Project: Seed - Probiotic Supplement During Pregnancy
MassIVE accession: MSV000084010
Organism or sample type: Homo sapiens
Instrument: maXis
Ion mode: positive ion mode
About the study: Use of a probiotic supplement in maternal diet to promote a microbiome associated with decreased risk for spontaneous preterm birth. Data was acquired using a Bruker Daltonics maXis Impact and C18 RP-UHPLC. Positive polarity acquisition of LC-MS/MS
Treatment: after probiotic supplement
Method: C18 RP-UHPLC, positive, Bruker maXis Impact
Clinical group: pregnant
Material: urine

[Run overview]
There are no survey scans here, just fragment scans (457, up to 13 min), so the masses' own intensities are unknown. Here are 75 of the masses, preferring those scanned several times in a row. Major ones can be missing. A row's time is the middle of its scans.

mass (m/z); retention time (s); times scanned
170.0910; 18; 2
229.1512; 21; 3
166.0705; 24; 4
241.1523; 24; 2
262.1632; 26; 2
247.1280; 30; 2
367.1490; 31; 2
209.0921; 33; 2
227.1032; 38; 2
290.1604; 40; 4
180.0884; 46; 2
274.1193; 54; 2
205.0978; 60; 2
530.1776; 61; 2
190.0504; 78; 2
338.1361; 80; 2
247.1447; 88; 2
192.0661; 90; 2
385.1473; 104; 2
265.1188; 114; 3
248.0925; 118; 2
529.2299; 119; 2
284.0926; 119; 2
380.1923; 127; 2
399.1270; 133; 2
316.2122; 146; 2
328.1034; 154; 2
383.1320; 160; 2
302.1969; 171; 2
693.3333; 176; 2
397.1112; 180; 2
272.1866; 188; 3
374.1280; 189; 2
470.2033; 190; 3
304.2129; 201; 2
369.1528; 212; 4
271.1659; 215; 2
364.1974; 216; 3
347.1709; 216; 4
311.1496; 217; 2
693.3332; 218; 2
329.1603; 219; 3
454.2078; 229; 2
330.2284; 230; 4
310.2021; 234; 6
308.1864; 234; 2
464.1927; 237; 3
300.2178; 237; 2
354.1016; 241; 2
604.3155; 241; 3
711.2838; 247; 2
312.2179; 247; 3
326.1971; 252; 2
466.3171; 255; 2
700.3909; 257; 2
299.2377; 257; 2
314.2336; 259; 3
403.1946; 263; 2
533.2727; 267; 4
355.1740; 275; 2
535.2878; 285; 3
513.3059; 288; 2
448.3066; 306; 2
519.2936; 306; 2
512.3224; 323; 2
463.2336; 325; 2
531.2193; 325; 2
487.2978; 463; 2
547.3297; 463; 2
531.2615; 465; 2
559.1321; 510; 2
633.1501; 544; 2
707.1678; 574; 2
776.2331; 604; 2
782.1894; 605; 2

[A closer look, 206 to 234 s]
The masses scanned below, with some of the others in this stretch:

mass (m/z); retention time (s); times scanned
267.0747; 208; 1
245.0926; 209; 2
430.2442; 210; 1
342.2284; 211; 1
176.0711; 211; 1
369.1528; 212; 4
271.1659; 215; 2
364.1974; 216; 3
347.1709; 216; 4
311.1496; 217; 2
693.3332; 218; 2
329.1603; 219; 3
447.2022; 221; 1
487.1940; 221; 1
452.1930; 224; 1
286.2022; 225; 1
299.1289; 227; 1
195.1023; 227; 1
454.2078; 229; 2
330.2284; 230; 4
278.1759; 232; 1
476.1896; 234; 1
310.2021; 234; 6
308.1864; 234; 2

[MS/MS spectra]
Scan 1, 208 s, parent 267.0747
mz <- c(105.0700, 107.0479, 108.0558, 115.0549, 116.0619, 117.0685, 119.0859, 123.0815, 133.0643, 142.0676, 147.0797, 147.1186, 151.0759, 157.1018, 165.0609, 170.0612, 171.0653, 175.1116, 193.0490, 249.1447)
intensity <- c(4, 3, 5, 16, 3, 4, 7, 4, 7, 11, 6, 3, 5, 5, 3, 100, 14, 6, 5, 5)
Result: Tentative composition C13H12N2NaO3+.
Peak assignments:
  105.0700 = C8H9+
  115.0549 = C9H7+
  119.0859 = C9H11+
  133.0643 = C9H9O+
  151.0759 = C9H11O2+
  170.0612 = C11H8NO+ (loss of C2H4NNaO2)
Structure candidates for C13H12N2O3 [M+Na]+, most likely first:
  0.15 2-[3-(1H-indol-2-yl)prop-2-enoylamino]acetic acid, O=C(O)CNC(=O)C=Cc1cc2ccccc2[nH]1
  0.05 Indolyl-3-acryloylglycine, O=C(O)CNC(=O)C=Cc1c[nH]c2ccccc12
  0.80 other

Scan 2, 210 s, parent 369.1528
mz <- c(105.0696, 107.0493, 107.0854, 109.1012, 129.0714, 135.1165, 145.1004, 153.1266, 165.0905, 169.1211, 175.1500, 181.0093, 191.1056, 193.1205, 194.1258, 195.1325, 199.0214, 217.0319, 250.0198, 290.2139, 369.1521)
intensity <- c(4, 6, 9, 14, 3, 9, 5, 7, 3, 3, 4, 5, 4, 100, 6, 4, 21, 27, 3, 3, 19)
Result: C16H26NaO8+; most likely C16H26O8 as [M+Na]+. No structure assigned.
Peak assignments:
  107.0493 = C7H7O+
  107.0854 = C8H11+
  109.1012 = C8H13+
  135.1165 = C10H15+
  193.1205 = C10H18NaO2+
  199.0214 = C6H8NaO6+
  217.0319 = C6H10NaO7+
  369.1521 = C16H26NaO8+ precursor

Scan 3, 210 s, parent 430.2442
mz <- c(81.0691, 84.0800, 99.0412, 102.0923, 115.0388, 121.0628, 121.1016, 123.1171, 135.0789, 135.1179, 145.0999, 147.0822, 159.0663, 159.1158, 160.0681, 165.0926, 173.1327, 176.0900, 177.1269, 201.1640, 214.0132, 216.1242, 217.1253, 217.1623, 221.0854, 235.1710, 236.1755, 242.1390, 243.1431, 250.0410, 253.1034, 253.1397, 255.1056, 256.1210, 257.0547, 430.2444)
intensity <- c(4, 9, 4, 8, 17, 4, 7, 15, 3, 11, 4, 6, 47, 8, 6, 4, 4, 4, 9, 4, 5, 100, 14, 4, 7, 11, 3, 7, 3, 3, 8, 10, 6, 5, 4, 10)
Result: [M+H]+ of C21H35NO8, probably COC(=O)CCC(=O)OCCN1C(C)(C)CC(OC(=O)CCC(=O)OC)CC1(C)C.
Peak assignments:
  102.0923 = C5H12NO+
  115.0388 = C5H7O3+ (*C(=O)CCC(=O)OC)
  121.1016 = C9H13+
  123.1171 = C9H15+
  135.1179 = C10H15+
  159.0663 = C7H11O4+ (*CCOC(=O)CCC(=O)OC)
  177.1269 = C12H17O+
  216.1242 = C10H18NO4+
  235.1710 = C15H23O2+
  242.1390 = C12H20NO4+
  430.2444 = C21H36NO8+ precursor
Structure candidates for C21H35NO8 [M+H]+, most likely first:
  0.74 COC(=O)CCC(=O)OCCN1C(C)(C)CC(OC(=O)CCC(=O)OC)CC1(C)C
  0.26 other

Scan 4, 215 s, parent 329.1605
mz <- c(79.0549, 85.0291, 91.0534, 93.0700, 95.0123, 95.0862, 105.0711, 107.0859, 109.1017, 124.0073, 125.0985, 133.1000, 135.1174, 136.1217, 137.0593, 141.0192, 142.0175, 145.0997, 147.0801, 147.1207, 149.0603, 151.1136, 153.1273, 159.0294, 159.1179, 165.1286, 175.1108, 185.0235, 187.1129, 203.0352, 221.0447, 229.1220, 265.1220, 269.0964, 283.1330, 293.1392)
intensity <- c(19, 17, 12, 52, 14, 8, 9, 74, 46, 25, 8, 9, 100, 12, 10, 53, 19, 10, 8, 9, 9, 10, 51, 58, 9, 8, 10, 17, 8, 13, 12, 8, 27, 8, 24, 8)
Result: Tentative composition C16H25O7+.
Peak assignments:
  79.0549 = C6H7+
  85.0291 = C4H5O2+
  93.0700 = C7H9+
  95.0123 = C5H3O2+
  95.0862 = C7H11+
  105.0711 = C8H9+
  107.0859 = C8H11+
  109.1017 = C8H13+
  135.1174 = C10H15+
  137.0593 = C8H9O2+
  141.0192 = C6H5O4+
  147.0801 = C10H11O+
  149.0603 = C9H9O2+
  153.1273 = C10H17O+
  159.0294 = C6H7O5+
  159.1179 = C12H15+
  165.1286 = C11H17O+
  187.1129 = C13H15O+
  229.1220 = C15H17O2+
  293.1392 = C16H21O5+ (loss of 2 H2O)

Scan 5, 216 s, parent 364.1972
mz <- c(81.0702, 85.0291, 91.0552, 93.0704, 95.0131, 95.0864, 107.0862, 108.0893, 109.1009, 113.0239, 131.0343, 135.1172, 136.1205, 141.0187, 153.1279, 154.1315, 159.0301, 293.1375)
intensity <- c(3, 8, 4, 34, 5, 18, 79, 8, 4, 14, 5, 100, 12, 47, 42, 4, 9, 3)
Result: Appears at about the same time as scan 2, and together they fit one molecule, C16H26O8, as [M+Na]+ there and [M+NH4]+ here. The ion is then C16H30NO8+.
Peak assignments:
  85.0291 = C4H5O2+
  93.0704 = C7H9+
  95.0131 = C5H3O2+
  95.0864 = C7H11+
  107.0862 = C8H11+
  109.1009 = C8H13+
  113.0239 = C5H5O3+
  131.0343 = C5H7O4+
  135.1172 = C10H15+
  141.0187 = C6H5O4+
  153.1279 = C10H17O+
  159.0301 = C6H7O5+

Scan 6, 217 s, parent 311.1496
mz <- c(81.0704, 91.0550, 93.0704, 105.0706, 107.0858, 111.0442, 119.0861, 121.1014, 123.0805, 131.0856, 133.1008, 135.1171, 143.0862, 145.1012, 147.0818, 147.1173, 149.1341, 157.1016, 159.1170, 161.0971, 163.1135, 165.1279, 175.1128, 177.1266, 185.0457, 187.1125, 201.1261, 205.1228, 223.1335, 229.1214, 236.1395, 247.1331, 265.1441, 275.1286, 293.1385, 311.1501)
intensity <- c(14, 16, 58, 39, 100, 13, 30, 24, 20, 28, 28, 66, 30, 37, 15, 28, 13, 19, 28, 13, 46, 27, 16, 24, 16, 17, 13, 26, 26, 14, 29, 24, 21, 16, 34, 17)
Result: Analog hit: Verrucarol | CC1=CC2OC3CC(O)C(C)(C2(CO)CC1)C31CO1 | [M+H]+ | delta +43.9898 | +CO2. 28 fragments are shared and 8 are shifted. Likely C16H22O6, observed as [M+H]+. Treat the relationship as a lead only.
Peak assignments:
  81.0704 = C6H9+
  91.0550 = C7H7+
  93.0704 = C7H9+
  105.0706 = C8H9+
  107.0858 = C8H11+
  111.0442 = C6H7O2+
  119.0861 = C9H11+
  121.1014 = C9H13+
  123.0805 = C8H11O+
  131.0856 = C10H11+
  133.1008 = C10H13+
  143.0862 = C11H11+
  145.1012 = C11H13+
  147.0818 = C10H11O+
  147.1173 = C11H15+
  157.1016 = C12H13+
  159.1170 = C12H15+
  161.0971 = C11H13O+
  175.1128 = C12H15O+
  187.1125 = C13H15O+
  205.1228 = C13H17O2+
  247.1331 = C15H19O3+ (loss of CH2O2 + H2O)
  275.1286 = C16H19O4+ (loss of 2 H2O)
  293.1385 = C16H21O5+ (loss of H2O)
  311.1501 = C16H23O6+ precursor

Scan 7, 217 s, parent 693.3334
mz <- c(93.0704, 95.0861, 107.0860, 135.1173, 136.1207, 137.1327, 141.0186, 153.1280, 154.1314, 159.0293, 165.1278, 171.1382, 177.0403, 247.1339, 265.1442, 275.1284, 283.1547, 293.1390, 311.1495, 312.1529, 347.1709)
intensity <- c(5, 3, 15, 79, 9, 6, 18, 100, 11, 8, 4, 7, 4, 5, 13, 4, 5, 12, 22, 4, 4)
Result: Tentative composition C32H53O16+.
Peak assignments:
  93.0704 = C7H9+
  107.0860 = C8H11+
  135.1173 = C10H15+
  137.1327 = C10H17+
  141.0186 = C6H5O4+
  153.1280 = C10H17O+
  159.0293 = C6H7O5+
  171.1382 = C10H19O2+
  247.1339 = C15H19O3+
  265.1442 = C15H21O4+
  283.1547 = C15H23O5+
  293.1390 = C16H21O5+
  311.1495 = C16H23O6+

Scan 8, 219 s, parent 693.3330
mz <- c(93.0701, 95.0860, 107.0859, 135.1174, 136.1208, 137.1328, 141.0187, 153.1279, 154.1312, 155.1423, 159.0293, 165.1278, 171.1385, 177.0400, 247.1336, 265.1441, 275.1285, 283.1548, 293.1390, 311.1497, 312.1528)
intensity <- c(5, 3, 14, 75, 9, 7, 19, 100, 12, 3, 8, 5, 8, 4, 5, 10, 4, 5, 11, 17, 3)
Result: Tentative composition C32H53O16+.
Peak assignments:
  93.0701 = C7H9+
  107.0859 = C8H11+
  135.1174 = C10H15+
  137.1328 = C10H17+
  141.0187 = C6H5O4+
  153.1279 = C10H17O+
  159.0293 = C6H7O5+
  165.1278 = C11H17O+
  171.1385 = C10H19O2+
  177.0400 = C6H9O6+
  247.1336 = C15H19O3+
  265.1441 = C15H21O4+
  283.1548 = C15H23O5+
  293.1390 = C16H21O5+
  311.1497 = C16H23O6+

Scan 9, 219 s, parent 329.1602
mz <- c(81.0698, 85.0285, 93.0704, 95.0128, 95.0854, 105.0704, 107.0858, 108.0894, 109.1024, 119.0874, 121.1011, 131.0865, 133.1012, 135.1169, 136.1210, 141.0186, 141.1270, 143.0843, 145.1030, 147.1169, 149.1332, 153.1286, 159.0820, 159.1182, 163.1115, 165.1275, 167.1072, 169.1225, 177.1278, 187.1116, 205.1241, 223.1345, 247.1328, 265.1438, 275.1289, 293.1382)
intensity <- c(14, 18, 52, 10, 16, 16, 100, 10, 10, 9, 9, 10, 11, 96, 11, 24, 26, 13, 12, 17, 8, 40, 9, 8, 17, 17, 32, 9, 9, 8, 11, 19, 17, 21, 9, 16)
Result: Composition C16H25O7+; not identified further.
Peak assignments:
  81.0698 = C6H9+
  85.0285 = C4H5O2+
  93.0704 = C7H9+
  95.0128 = C5H3O2+
  95.0854 = C7H11+
  105.0704 = C8H9+
  107.0858 = C8H11+
  109.1024 = C8H13+
  121.1011 = C9H13+
  131.0865 = C10H11+
  133.1012 = C10H13+
  135.1169 = C10H15+
  141.0186 = C6H5O4+
  141.1270 = C9H17O+
  147.1169 = C11H15+
  149.1332 = C11H17+
  153.1286 = C10H17O+
  159.1182 = C12H15+
  163.1115 = C11H15O+
  165.1275 = C11H17O+
  167.1072 = C10H15O2+
  169.1225 = C10H17O2+
  177.1278 = C12H17O+
  187.1116 = C13H15O+
  223.1345 = C13H19O3+
  247.1328 = C15H19O3+
  265.1438 = C15H21O4+ (loss of CH2O2 + H2O)
  275.1289 = C16H19O4+ (loss of 3 H2O)
  293.1382 = C16H21O5+ (loss of 2 H2O)

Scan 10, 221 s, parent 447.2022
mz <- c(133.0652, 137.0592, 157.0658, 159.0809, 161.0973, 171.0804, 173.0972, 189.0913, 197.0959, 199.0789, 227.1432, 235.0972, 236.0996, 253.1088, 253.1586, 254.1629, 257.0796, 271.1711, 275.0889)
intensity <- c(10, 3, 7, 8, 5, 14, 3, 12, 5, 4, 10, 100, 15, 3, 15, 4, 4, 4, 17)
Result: Tentative composition C24H31O8+.
Peak assignments:
  133.0652 = C9H9O+
  157.0658 = C11H9O+
  159.0809 = C11H11O+
  161.0973 = C11H13O+
  171.0804 = C12H11O+
  189.0913 = C12H13O2+
  197.0959 = C14H13O+
  227.1432 = C16H19O+
  235.0972 = C13H15O4+
  253.1586 = C18H21O+
  271.1711 = C18H23O2+

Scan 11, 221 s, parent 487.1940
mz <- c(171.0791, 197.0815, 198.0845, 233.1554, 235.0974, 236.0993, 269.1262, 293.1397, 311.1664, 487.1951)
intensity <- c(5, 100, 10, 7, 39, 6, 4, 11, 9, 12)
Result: Likely 16-Glucuronide-estriol, CC12CCC3c4ccc(O)cc4CCC3C1CC(OC1OC(C(=O)O)C(O)C(O)C1O)C2O or a close isomer (C24H32O9, [M+Na]+). Class: Steroids and steroid derivatives. Another ion of the same compound would help confirm this.
Peak assignments:
  171.0791 = C10H12NaO+
  197.0815 = C10H13O4+
  233.1554 = C15H21O2+
  235.0974 = C13H15O4+
  293.1397 = C16H21O5+
  311.1664 = C20H23O3+
  487.1951 = C24H32NaO9+ precursor

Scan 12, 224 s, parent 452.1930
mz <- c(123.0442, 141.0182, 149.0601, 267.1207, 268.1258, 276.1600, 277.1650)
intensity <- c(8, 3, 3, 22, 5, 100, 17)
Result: Composition C22H30NO9+; not identified further. Class: Organooxygen compounds.
Peak assignments:
  123.0442 = C7H7O2+
  276.1600 = C16H22NO3+

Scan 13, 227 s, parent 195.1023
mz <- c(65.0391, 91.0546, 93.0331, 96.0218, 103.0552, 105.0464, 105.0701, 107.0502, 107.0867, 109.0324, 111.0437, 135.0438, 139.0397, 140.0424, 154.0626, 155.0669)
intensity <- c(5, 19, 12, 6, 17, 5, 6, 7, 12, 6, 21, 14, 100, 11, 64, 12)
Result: Composition C11H15O3+; not identified further. Class: Phenols.
Peak assignments:
  65.0391 = C5H5+
  91.0546 = C7H7+
  93.0331 = C6H5O+
  103.0552 = C8H7+ (loss of C3H8O3)
  105.0701 = C8H9+ (loss of C3H6O3)
  107.0502 = C7H7O+ (loss of C4H8O2)
  107.0867 = C8H11+ (loss of C3H4O3)
  111.0437 = C6H7O2+ (loss of C5H8O)
  135.0438 = C8H7O2+ (loss of C3H8O)
  139.0397 = C7H7O3+ (loss of C4H8)
  154.0626 = C8H10O3+•

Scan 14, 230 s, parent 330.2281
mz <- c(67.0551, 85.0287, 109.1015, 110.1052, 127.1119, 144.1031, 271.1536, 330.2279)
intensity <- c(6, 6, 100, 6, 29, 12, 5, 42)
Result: C17H32NO5+; most likely C17H31NO5 as [M+H]+. No structure assigned.
Peak assignments:
  67.0551 = C5H7+
  85.0287 = C4H5O2+
  109.1015 = C8H13+
  127.1119 = C8H15O+
  144.1031 = C7H14NO2+
  271.1536 = C14H23O5+ (loss of C3H9N)
  330.2279 = C17H32NO5+ precursor

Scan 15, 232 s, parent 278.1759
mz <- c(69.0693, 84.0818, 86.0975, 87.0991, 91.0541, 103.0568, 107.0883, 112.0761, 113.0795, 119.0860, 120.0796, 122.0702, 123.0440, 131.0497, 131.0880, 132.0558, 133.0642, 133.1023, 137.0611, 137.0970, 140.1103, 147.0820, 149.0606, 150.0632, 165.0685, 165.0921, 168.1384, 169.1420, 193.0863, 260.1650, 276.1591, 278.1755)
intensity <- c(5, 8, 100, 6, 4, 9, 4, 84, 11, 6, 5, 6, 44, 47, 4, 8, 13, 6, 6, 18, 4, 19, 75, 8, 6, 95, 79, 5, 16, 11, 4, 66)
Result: [M+H]+ of C16H23NO3, probably O=C(CCCCc1ccc(O)c(O)c1)N1CCCCC1. Class: Piperidines.
Peak assignments:
  69.0693 = C5H9+
  84.0818 = C5H10N+ tetrahydropyridinium (piperidine type)
  86.0975 = C5H12N+ (*N1CCCCC1)
  91.0541 = C7H7+ benzyl/tropylium
  112.0761 = C6H10NO+ (*C(=O)N1CCCCC1)
  119.0860 = C9H11+
  123.0440 = C7H7O2+ (*Cc1ccc(O)c(O)c1)
  131.0497 = C9H7O+
  133.0642 = C9H9O+
  133.1023 = C10H13+
  137.0611 = C8H9O2+ (*CCc1ccc(O)c(O)c1)
  137.0970 = C9H13O+
  149.0606 = C9H9O2+
  165.0921 = C10H13O2+ (*CCCCc1ccc(O)c(O)c1)
  168.1384 = C10H18NO+ (*CCCCC(=O)N1CCCCC1)
  193.0863 = C11H13O3+ (*C(=O)CCCCc1ccc(O)c(O)c1)
  260.1650 = C16H22NO2+ (loss of H2O)
  278.1755 = C16H24NO3+ precursor
Structure candidates for C16H23NO3 [M+H]+, most likely first:
  0.74 O=C(CCCCc1ccc(O)c(O)c1)N1CCCCC1
  0.26 other

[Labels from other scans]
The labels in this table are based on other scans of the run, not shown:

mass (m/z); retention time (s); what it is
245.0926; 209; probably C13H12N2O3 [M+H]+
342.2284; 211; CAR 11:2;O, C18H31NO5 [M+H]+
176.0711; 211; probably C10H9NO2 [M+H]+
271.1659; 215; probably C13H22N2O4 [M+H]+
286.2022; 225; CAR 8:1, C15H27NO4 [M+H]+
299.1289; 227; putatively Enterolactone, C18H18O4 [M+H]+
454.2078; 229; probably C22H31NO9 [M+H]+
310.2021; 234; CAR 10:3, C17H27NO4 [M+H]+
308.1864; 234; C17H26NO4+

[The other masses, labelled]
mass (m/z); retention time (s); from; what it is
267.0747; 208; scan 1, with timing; probably [M+Na]+ of the molecule that gives 245.0926 (C13H12N2O3)
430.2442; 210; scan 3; likely COC(=O)CCC(=O)OCCN1C(C)(C)CC(OC(=O)CCC(=O)OC)CC1(C)C, C21H35NO8 [M+H]+, usually a lab contaminant
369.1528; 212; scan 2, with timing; probably [M+Na]+ of the molecule that gives 364.1974 (C16H26O8)
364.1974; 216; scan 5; probably C16H26O8 [M+NH4]+
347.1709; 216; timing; probably [M+H]+ of the molecule that gives 364.1974 (C16H26O8)
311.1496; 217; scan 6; probably C16H22O6 [M+H]+
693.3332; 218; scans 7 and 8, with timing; probably [2M+H]+ of the molecule that gives 364.1974 (C16H26O8)
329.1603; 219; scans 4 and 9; tentatively C16H25O7+
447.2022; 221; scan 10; tentatively C24H31O8+
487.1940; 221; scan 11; likely 16-Glucuronide-estriol or an isomer, C24H32O9 [M+Na]+
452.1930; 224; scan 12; C22H30NO9+
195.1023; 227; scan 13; C11H15O3+
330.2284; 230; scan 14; probably C17H31NO5 [M+H]+
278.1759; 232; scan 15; likely O=C(CCCCc1ccc(O)c(O)c1)N1CCCCC1, C16H23NO3 [M+H]+
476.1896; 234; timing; probably [M+Na]+ of the molecule that gives 454.2078 (C22H31NO9)

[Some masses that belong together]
- At 209 s, 2 masses probably come from one molecule, C13H12N2O3: 245.0926 [M+H]+ and 267.0747 [M+Na]+.
- At 216 s, 4 masses probably come from one molecule, C16H26O8: 364.1974 [M+NH4]+, 347.1709 [M+H]+, 369.1528 [M+Na]+ and 693.3332 [2M+H]+.
- At 229 s, 2 masses probably come from one molecule, C22H31NO9: 454.2078 [M+H]+ and 476.1896 [M+Na]+.